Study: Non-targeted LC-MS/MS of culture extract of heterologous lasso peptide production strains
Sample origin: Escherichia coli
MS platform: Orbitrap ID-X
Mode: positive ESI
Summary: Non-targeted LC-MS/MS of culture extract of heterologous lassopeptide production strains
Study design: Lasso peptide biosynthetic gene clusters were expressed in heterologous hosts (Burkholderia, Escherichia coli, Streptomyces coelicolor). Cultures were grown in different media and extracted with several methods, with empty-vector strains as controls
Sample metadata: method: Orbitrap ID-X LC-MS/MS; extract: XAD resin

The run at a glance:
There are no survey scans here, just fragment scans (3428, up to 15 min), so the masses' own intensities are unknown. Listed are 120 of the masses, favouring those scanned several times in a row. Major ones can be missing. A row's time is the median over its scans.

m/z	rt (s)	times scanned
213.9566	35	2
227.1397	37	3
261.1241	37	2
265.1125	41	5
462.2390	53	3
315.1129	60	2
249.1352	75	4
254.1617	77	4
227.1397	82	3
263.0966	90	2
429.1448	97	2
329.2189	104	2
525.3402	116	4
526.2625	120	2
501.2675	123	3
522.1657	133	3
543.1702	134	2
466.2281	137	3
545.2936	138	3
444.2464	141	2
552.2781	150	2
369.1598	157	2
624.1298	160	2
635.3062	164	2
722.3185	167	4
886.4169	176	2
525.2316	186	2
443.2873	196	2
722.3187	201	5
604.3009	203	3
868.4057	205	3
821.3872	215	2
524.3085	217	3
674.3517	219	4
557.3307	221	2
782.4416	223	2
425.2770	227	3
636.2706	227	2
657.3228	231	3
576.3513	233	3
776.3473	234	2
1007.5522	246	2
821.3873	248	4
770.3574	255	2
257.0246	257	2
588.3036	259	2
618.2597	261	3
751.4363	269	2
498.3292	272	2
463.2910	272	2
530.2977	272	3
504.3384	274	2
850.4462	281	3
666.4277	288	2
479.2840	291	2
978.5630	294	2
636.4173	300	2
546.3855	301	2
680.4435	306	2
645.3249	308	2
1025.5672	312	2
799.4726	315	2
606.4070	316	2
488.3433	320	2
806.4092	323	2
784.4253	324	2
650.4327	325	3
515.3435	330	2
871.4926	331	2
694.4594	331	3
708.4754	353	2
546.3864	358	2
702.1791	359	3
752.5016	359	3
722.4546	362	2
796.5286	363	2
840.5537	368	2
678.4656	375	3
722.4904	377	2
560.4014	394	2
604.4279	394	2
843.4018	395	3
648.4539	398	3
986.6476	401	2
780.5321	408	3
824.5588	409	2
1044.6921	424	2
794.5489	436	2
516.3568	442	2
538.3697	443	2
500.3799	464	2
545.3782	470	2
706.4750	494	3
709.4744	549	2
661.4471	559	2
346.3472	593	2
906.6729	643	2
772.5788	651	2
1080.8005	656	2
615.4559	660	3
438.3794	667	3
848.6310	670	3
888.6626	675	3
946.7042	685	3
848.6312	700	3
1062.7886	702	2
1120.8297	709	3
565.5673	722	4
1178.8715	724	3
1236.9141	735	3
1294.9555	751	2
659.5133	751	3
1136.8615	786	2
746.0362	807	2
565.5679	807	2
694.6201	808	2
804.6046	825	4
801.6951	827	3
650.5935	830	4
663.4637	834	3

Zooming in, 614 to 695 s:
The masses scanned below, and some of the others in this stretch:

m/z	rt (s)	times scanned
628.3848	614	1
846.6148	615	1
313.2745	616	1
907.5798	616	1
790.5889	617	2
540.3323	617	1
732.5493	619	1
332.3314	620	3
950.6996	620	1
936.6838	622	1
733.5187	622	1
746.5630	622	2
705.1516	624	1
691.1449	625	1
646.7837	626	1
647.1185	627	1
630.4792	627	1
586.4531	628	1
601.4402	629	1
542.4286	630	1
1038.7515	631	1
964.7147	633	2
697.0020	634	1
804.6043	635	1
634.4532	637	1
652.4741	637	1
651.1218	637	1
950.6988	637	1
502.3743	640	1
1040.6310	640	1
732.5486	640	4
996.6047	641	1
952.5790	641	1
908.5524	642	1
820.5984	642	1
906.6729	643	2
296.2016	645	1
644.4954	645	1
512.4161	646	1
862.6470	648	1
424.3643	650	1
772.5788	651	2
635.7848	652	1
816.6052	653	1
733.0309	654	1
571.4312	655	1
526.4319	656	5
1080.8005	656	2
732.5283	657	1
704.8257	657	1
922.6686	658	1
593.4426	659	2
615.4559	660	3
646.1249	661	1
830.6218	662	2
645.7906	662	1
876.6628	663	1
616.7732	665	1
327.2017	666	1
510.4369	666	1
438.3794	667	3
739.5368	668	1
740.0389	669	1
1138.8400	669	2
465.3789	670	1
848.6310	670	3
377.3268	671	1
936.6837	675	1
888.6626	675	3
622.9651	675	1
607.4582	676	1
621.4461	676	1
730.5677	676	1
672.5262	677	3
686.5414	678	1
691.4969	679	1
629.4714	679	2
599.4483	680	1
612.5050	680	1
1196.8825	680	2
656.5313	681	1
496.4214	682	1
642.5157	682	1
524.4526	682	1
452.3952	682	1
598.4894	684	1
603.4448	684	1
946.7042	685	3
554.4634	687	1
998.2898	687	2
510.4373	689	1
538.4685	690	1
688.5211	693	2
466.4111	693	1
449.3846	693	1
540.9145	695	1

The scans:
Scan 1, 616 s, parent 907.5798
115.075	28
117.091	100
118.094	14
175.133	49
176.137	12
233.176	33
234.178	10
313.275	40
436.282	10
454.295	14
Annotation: Tentative composition C42H89N2O14P2+. This scan alone may not settle the call.

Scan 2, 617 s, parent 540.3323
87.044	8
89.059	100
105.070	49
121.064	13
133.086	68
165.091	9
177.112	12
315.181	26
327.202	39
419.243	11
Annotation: By mass alone: 105.070 C8H9+, 89.059 C4H9O2+, 87.044 C4H7O2+. Possible markers: 89.059 (polyethylene glycol unit). Ranked ion formulas (unconfirmed): C25H51NO9P+, score 0.21.

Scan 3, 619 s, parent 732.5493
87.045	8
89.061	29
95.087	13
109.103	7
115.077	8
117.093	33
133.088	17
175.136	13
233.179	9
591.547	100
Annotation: Tentative composition C36H78NO13+. This scan alone may not settle the call.

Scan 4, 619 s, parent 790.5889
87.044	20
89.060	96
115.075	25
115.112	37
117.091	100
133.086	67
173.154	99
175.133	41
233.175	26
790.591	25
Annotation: Fragments: 233.175 C12H25O4+, 175.133 C9H19O3+, 173.154 C10H21O2+, 117.091 C6H13O2+, 115.112 C7H15O+, 89.060 C4H9O2+. Tentative composition C39H84NO14+.

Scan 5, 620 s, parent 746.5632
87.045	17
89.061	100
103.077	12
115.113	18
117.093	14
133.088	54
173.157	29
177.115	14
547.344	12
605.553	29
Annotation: Tentative composition C37H80NO13+. This scan alone may not settle the call.

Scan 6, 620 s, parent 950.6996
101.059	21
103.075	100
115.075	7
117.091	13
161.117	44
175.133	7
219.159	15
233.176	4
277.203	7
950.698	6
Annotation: Assigned ions: 219.159 C11H23O4+, 161.117 C8H17O3+, 117.091 C6H13O2+, 115.075 C6H11O2+, 103.075 C5H11O2+, 101.059 C5H9O2+. Tentative composition C47H100NO17+.
Candidates for C47H96O17 [M+NH4]+, with the chance of each:
CC(O)COC(C)COC(C)COC(C)COC(C)COC(C)COC(C)COC(C)COC(C)COC(C)COC(C)COC(C)COC(C)COC(C)COC(C)COCCO (in silico), p=8%
CC(CO)OCC(C)OCC(C)OCC(C)OCC(C)OCC(C)OCC(C)OCC(C)OCC(C)OCC(C)OCC(C)OCC(C)OCC(C)OCC(C)OCC(C)OCCO (in silico), p=5%
other, p=87%

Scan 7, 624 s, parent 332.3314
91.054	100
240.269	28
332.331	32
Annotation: Assigned ions: 240.269 C16H34N+, 91.054 C7H7+. Benzyl-dimethyl-tetradecylammonium, CCCCCCCCCCCCCC[N+](C)(C)Cc1ccccc1 or a close isomer (C23H42N, [M]+).

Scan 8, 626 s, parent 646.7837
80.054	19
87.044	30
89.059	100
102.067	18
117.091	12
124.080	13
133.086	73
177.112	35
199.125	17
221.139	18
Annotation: By mass alone: 117.091 C6H13O2+, 89.059 C4H9O2+, 87.044 C4H7O2+. Possible markers: 89.059 (polyethylene glycol unit).

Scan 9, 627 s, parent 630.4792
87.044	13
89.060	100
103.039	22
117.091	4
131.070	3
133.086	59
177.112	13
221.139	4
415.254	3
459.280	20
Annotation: Assigned ions: 459.280 C20H43O11+, 177.112 C8H17O4+, 103.039 C4H7O3+, 89.060 C4H9O2+. Likely formula C31H64O11 ([M+NH4]+, ion C31H68NO11+). Likely class: Organooxygen compounds.
Candidates for C31H64O11 [M+NH4]+, with the chance of each:
CCCCCCCCCCCOCCOCCOCCOCCOCCOCCOCCOCCOCCOCCO, p=13%
CCCCCCCCCC(C)OCCOCCOCCOCCOCCOCCOCCOCCOCCOCCO (in silico), p=3%
other, p=84%

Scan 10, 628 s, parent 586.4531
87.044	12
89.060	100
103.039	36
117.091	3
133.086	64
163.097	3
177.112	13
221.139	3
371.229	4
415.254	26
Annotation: Assigned ions: 103.039 C4H7O3+, 89.060 C4H9O2+. Likely formula C29H60O10 ([M+NH4]+, ion C29H64NO10+). Likely class: Organooxygen compounds.
Candidates for C29H60O10 [M+NH4]+, with the chance of each:
CCCCCCCCCCCOCCOCCOCCOCCOCCOCCOCCOCCOCCO, p=17%
CCCCCCCCCC(C)OCCOCCOCCOCCOCCOCCOCCOCCOCCO (in silico), p=5%
other, p=78%

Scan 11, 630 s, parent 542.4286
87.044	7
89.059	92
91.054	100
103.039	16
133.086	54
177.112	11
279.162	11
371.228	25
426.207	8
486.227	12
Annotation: Likely formula C27H56O9 ([M+NH4]+, ion C27H60NO9+). Likely class: Organooxygen compounds. This scan alone may not settle the call.
Candidates for C27H56O9 [M+NH4]+, with the chance of each:
CCCCCCCCCCCOCCOCCOCCOCCOCCOCCOCCOCCO, p=15%
CCCCCCCCCC(C)OCCOCCOCCOCCOCCOCCOCCOCCO (in silico), p=8%
CCCCCCCCC(CC)OCCOCCOCCOCCOCCOCCOCCOCCO (in silico), p=3%
other, p=74%

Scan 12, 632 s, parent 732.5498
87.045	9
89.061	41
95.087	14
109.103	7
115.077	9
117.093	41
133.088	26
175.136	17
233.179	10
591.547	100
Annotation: Tentative composition C36H78NO13+. This scan alone may not settle the call.

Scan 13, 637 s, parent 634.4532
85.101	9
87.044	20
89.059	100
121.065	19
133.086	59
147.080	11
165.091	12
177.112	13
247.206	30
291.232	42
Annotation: Assigned ions: 291.232 C19H31O2+, 247.206 C17H27O+, 89.059 C4H9O2+, 87.044 C4H7O2+. [M+NH4]+ of Nonoxynol-9 (C33H60O10); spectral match. CCCCCCCCCc1ccc(OCCOCCOCCOCCOCCOCCOCCOCCOCCO)cc1

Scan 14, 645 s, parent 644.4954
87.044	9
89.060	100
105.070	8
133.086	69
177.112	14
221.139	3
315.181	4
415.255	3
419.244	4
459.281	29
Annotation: Assigned ions: 459.281 C20H43O11+, 177.112 C8H17O4+, 89.060 C4H9O2+, 87.044 C4H7O2+. Likely formula C32H66O11 ([M+NH4]+, ion C32H70NO11+).
Candidates for C32H66O11 [M+NH4]+, with the chance of each:
CCCCCCCCCCCCOCCOCCOCCOCCOCCOCCOCCOCCOCCOCCO, p=37%
CC(C)CC(C)CC(CC(C)C)OCCOCCOCCOCCOCCOCCOCCOCCOCCOCCO, p=6%
CCCCCCCCCCC(C)OCCOCCOCCOCCOCCOCCOCCOCCOCCOCCO (in silico), p=4%
other, p=53%

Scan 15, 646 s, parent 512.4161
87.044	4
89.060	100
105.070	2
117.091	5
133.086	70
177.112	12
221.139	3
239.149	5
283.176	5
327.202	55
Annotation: Assigned ions: 327.202 C14H31O8+, 283.176 C12H27O7+, 239.149 C10H23O6+, 177.112 C8H17O4+, 117.091 C6H13O2+, 89.060 C4H9O2+. Likely formula C26H54O8 ([M+NH4]+, ion C26H58NO8+).

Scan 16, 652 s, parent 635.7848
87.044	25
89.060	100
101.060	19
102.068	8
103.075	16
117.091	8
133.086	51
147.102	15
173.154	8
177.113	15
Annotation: By mass alone: 147.102 C7H15O3+, 103.075 C5H11O2+, 101.060 C5H9O2+, 89.060 C4H9O2+, 87.044 C4H7O2+. Possible markers: 89.060 (polyethylene glycol unit).

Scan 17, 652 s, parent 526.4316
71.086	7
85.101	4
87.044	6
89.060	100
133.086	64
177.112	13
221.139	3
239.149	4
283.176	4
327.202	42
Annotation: Likely formula C27H56O8 ([M+NH4]+, ion C27H60NO8+).
Candidates for C27H56O8 [M+NH4]+, with the chance of each:
CCCCCCCCCCCCCOCCOCCOCCOCCOCCOCCOCCO, p=19%
CCCCCCCCCCCC(C)OCCOCCOCCOCCOCCOCCOCCO (in silico), p=10%
other, p=71%

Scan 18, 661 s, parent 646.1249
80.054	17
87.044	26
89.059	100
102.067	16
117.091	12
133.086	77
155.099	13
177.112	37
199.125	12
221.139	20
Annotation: By mass alone: 117.091 C6H13O2+, 89.059 C4H9O2+, 87.044 C4H7O2+. Possible markers: 89.059 (polyethylene glycol unit).

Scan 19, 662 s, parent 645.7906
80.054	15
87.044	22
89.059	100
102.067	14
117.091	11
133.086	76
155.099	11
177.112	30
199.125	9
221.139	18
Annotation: By mass alone: 117.091 C6H13O2+, 89.059 C4H9O2+, 87.044 C4H7O2+. Possible markers: 89.059 (polyethylene glycol unit).

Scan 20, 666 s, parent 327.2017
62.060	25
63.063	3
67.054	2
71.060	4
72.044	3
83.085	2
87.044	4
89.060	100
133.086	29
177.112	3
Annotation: Assigned product ions: 89.060 C4H9O2+, 87.044 C4H7O2+. C14H30O8, seen as [M+H]+; assigned to heptaethylene glycol, OCCOCCOCCOCCOCCOCCOCCO.
Candidates for C14H30O8 [M+H]+, with the chance of each:
heptaethylene glycol, OCCOCCOCCOCCOCCOCCOCCO, p=97%
other, p=3%

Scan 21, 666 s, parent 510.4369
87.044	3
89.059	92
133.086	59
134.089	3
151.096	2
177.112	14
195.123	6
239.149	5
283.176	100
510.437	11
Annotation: Fragment formulas: 283.176 C12H27O7+, 239.149 C10H23O6+, 195.123 C8H19O5+. Likely formula C27H56O7 ([M+NH4]+, ion C27H60NO7+).
Candidates for C27H56O7 [M+NH4]+, with the chance of each:
CCCCCCCCCCCCCCCOCCOCCOCCOCCOCCOCCO, p=36%
CCCCCCCCCCCCCC(C)OCCOCCOCCOCCOCCOCCO (in silico), p=7%
other, p=57%

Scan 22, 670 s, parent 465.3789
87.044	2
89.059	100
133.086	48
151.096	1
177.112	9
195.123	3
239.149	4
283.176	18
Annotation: Likely formula C25H52O7 ([M+H]+, ion C25H53O7+).
Candidates for C25H52O7 [M+H]+, with the chance of each:
CCCCCCCCCCCCCOCCOCCOCCOCCOCCOCCO, p=18%
CCCCCCCCCCCC(C)OCCOCCOCCOCCOCCOCCO (in silico), p=9%
other, p=73%

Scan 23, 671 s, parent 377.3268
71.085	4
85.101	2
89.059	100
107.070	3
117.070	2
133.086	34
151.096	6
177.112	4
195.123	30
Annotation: Assigned ions: 195.123 C8H19O5+, 151.096 C6H15O4+. Likely formula C21H44O5 ([M+H]+, ion C21H45O5+).
Candidates for C21H44O5 [M+H]+, with the chance of each:
2-[2-[2-(2-tridecoxyethoxy)ethoxy]ethoxy]ethanol, CCCCCCCCCCCCCOCCOCCOCCOCCO, p=46%
2-[2-[2-[2-(11-methyldodecoxy)ethoxy]ethoxy]ethoxy]ethanol, CC(C)CCCCCCCCCCOCCOCCOCCOCCO, p=3%
other, p=51%

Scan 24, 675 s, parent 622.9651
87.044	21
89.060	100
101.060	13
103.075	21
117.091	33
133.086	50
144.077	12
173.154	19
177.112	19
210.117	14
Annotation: By mass alone: 173.154 C10H21O2+, 117.091 C6H13O2+, 103.075 C5H11O2+, 89.060 C4H9O2+, 87.044 C4H7O2+. Possible markers: 89.060 (polyethylene glycol unit).

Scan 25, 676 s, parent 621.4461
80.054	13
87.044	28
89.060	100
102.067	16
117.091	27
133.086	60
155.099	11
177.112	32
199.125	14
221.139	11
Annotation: By mass alone: 117.091 C6H13O2+, 89.060 C4H9O2+, 87.044 C4H7O2+. Possible markers: 89.060 (polyethylene glycol unit).

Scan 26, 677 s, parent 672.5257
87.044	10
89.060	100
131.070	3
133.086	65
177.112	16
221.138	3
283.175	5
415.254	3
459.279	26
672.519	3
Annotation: Likely formula C34H70O11 ([M+NH4]+, ion C34H74NO11+).
Candidates for C34H70O11 [M+NH4]+, with the chance of each:
CCCCCCCCCCCCCCOCCOCCOCCOCCOCCOCCOCCOCCOCCOCCO, p=28%
CCCCCCCCCCCCC(C)OCCOCCOCCOCCOCCOCCOCCOCCOCCOCCO (in silico), p=5%
other, p=67%

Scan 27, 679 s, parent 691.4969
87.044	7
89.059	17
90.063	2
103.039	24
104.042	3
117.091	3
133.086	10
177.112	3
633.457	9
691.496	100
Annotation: Likely formula C35H72O11 ([M+Na]+, ion C35H72NaO11+). Another ion of the same compound would help confirm this.

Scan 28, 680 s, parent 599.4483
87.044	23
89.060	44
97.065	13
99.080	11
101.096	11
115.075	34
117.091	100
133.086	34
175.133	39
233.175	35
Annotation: Ranked ion formulas (unconfirmed): C29H63N2O10+, score 0.73. If right, neutral C29H59NO10, [M+NH4]+. If C29H63N2O10+: assigned ions: 175.133 C9H19O3+, 117.091 C6H13O2+, 89.060 C4H9O2+.

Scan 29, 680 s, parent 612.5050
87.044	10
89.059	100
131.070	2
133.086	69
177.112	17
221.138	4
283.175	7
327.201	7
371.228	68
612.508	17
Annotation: Peaks explained: 371.228 C16H35O9+, 87.044 C4H7O2+. Likely formula C32H66O9 ([M+NH4]+, ion C32H70NO9+).
Candidates for C32H66O9 [M+NH4]+, with the chance of each:
CCCCCCCCCCCCCCCCOCCOCCOCCOCCOCCOCCOCCOCCO, p=49%
CCCCCCCCCCCCCCC(C)OCCOCCOCCOCCOCCOCCOCCOCCO (in silico), p=3%
other, p=48%

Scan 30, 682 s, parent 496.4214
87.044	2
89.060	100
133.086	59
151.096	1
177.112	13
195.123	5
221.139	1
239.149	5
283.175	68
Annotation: Likely formula C26H54O7 ([M+NH4]+, ion C26H58NO7+).

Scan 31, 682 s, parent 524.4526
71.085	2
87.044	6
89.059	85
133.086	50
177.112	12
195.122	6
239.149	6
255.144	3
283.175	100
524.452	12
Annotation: Assigned ions: 283.175 C12H27O7+, 239.149 C10H23O6+, 195.122 C8H19O5+, 87.044 C4H7O2+. Likely formula C28H58O7 ([M+NH4]+, ion C28H62NO7+).
Candidates for C28H58O7 [M+NH4]+, with the chance of each:
CCCCCCCCCCCCCCCCOCCOCCOCCOCCOCCOCCO, p=45%
CCCCCCCCCCCCCCC(C)OCCOCCOCCOCCOCCOCCO (in silico), p=4%
other, p=51%

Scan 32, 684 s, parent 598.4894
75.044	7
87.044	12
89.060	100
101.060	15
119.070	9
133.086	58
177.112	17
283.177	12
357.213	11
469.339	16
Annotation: Assigned product ions: 469.339 C23H49O9+, 101.060 C5H9O2+. Likely formula C31H64O9 ([M+NH4]+, ion C31H68NO9+).

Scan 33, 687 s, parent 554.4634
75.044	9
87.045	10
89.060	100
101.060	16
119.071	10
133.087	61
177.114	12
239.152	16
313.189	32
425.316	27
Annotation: Likely formula C29H60O8 ([M+NH4]+, ion C29H64NO8+). Likely class: Glycerolipids.

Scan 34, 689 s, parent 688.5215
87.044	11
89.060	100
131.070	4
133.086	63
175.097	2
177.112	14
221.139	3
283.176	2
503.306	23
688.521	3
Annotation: Peaks explained: 503.306 C22H47O12+, 89.060 C4H9O2+. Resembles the [M+NH4]+ spectrum of Polidocanol (CCCCCCCCCCCCOCCOCCOCCOCCOCCOCCOCCOCCOCCO, m/z 600.4681); the precursor differs by +C4H8O2. (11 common, 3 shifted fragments) Formula C34H70O12, [M+NH4]+. Treat the relationship as a lead only.

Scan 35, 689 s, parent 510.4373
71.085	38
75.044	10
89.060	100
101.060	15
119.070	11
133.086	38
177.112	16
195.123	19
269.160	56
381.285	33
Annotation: Peaks explained: 381.285 C19H41O7+, 269.160 C11H25O7+, 71.085 C5H11+. Likely formula C27H56O7 ([M+NH4]+, ion C27H60NO7+).

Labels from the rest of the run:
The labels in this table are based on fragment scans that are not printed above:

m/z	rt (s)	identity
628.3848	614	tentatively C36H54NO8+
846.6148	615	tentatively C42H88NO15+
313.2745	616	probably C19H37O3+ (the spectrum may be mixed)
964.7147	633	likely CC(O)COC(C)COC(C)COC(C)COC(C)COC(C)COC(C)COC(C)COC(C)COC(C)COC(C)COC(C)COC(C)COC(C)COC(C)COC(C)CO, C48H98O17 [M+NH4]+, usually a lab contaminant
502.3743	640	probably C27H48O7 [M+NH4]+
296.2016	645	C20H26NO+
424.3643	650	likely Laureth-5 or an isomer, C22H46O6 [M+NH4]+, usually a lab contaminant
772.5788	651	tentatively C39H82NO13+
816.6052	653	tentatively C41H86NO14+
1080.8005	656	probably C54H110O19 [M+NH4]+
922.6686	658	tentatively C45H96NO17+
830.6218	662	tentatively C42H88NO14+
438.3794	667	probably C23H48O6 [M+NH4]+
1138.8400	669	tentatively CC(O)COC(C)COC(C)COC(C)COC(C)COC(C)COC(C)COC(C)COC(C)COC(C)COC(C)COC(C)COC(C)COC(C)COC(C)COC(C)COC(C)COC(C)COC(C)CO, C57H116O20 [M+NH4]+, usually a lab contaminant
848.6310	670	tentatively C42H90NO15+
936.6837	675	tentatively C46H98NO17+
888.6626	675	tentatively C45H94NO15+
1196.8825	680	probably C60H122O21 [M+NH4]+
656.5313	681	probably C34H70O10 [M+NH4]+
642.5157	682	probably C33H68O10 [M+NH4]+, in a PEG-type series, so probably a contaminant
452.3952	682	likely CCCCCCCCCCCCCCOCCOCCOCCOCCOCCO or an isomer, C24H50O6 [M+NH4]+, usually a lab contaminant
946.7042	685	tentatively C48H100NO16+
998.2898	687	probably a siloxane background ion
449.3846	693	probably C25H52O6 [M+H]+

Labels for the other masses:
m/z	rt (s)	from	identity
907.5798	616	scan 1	tentatively C42H89N2O14P2+
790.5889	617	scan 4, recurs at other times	tentatively C39H84NO14+ (perhaps background, or a peak's tail)
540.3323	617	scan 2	unknown
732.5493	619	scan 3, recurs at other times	tentatively C36H78NO13+ (perhaps background, or a peak's tail)
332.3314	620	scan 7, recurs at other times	Benzyl-dimethyl-tetradecylammonium or an isomer, C23H42N [M]+, usually a lab contaminant (perhaps background, or a peak's tail)
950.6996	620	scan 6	tentatively C47H100NO17+
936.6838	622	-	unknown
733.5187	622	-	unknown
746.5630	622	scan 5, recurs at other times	tentatively C37H80NO13+ (perhaps background, or a peak's tail)
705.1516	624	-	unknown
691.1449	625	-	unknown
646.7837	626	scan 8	unknown
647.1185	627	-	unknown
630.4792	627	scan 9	probably C31H64O11 [M+NH4]+
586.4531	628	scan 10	probably C29H60O10 [M+NH4]+
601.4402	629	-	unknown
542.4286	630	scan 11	probably C27H56O9 [M+NH4]+
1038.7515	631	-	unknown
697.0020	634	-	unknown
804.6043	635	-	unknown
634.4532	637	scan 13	putatively Nonoxynol-9, C33H60O10 [M+NH4]+, usually a lab contaminant
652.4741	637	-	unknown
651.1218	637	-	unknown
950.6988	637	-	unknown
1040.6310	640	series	likely an ethoxylated polymer, one of a series with steps of C2H4O
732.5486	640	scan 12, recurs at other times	tentatively C36H78NO13+ (perhaps background, or a peak's tail)
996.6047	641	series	likely an ethoxylated polymer, one of a series with steps of C2H4O
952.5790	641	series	likely an ethoxylated polymer, one of a series with steps of C2H4O
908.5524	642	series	likely an ethoxylated polymer, one of a series with steps of C2H4O
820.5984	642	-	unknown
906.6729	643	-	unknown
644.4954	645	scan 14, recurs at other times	probably C32H66O11 [M+NH4]+ (perhaps background, or a peak's tail)
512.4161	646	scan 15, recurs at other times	probably C26H54O8 [M+NH4]+ (perhaps background, or a peak's tail)
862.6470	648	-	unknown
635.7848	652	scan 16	unknown
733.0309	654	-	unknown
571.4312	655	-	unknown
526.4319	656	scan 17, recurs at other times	probably C27H56O8 [M+NH4]+ (perhaps background, or a peak's tail)
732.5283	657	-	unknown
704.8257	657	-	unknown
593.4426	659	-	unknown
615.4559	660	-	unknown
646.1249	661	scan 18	unknown
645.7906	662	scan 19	unknown
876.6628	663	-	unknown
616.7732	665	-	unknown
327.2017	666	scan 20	heptaethylene glycol, C14H30O8 [M+H]+, usually a lab contaminant
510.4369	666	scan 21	probably C27H56O7 [M+NH4]+, in a PEG-type series, so probably a contaminant
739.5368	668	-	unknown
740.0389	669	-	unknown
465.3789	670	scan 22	probably C25H52O7 [M+H]+
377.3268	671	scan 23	probably C21H44O5 [M+H]+
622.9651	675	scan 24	unknown
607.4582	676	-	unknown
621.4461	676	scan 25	unknown
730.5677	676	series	likely an ethoxylated polymer, one of a series with steps of C2H4O
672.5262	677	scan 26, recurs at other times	probably C34H70O11 [M+NH4]+ (perhaps background, or a peak's tail)
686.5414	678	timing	probably [M+NH4]+ of the molecule that gives 691.4969 (C35H72O11)
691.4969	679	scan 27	probably C35H72O11 [M+Na]+
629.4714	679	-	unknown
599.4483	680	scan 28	unknown
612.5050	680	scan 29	probably C32H66O9 [M+NH4]+
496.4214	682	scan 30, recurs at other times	probably C26H54O7 [M+NH4]+ (perhaps background, or a peak's tail)
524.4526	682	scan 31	probably C28H58O7 [M+NH4]+
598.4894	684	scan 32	probably C31H64O9 [M+NH4]+
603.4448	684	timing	probably [M+Na]+ of the molecule that gives 598.4894 (C31H64O9)
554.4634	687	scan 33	probably C29H60O8 [M+NH4]+, in a PEG-type series, so probably a contaminant
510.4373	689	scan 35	probably C27H56O7 [M+NH4]+, in a PEG-type series, so probably a contaminant
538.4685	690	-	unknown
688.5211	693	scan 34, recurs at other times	probably C34H70O12 [M+NH4]+ (perhaps background, or a peak's tail)
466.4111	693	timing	probably [M+NH4]+ of the molecule that gives 449.3846 (C25H52O6)
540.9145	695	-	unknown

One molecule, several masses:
- At 679 s, 2 masses probably come from one molecule, C35H72O11: 691.4969 [M+Na]+ and 686.5414 [M+NH4]+.
- At 684 s, 2 masses probably come from one molecule, C31H64O9: 598.4894 [M+NH4]+ and 603.4448 [M+Na]+.
- At 693 s, 2 masses probably come from one molecule, C25H52O6: 449.3846 [M+H]+ and 466.4111 [M+NH4]+.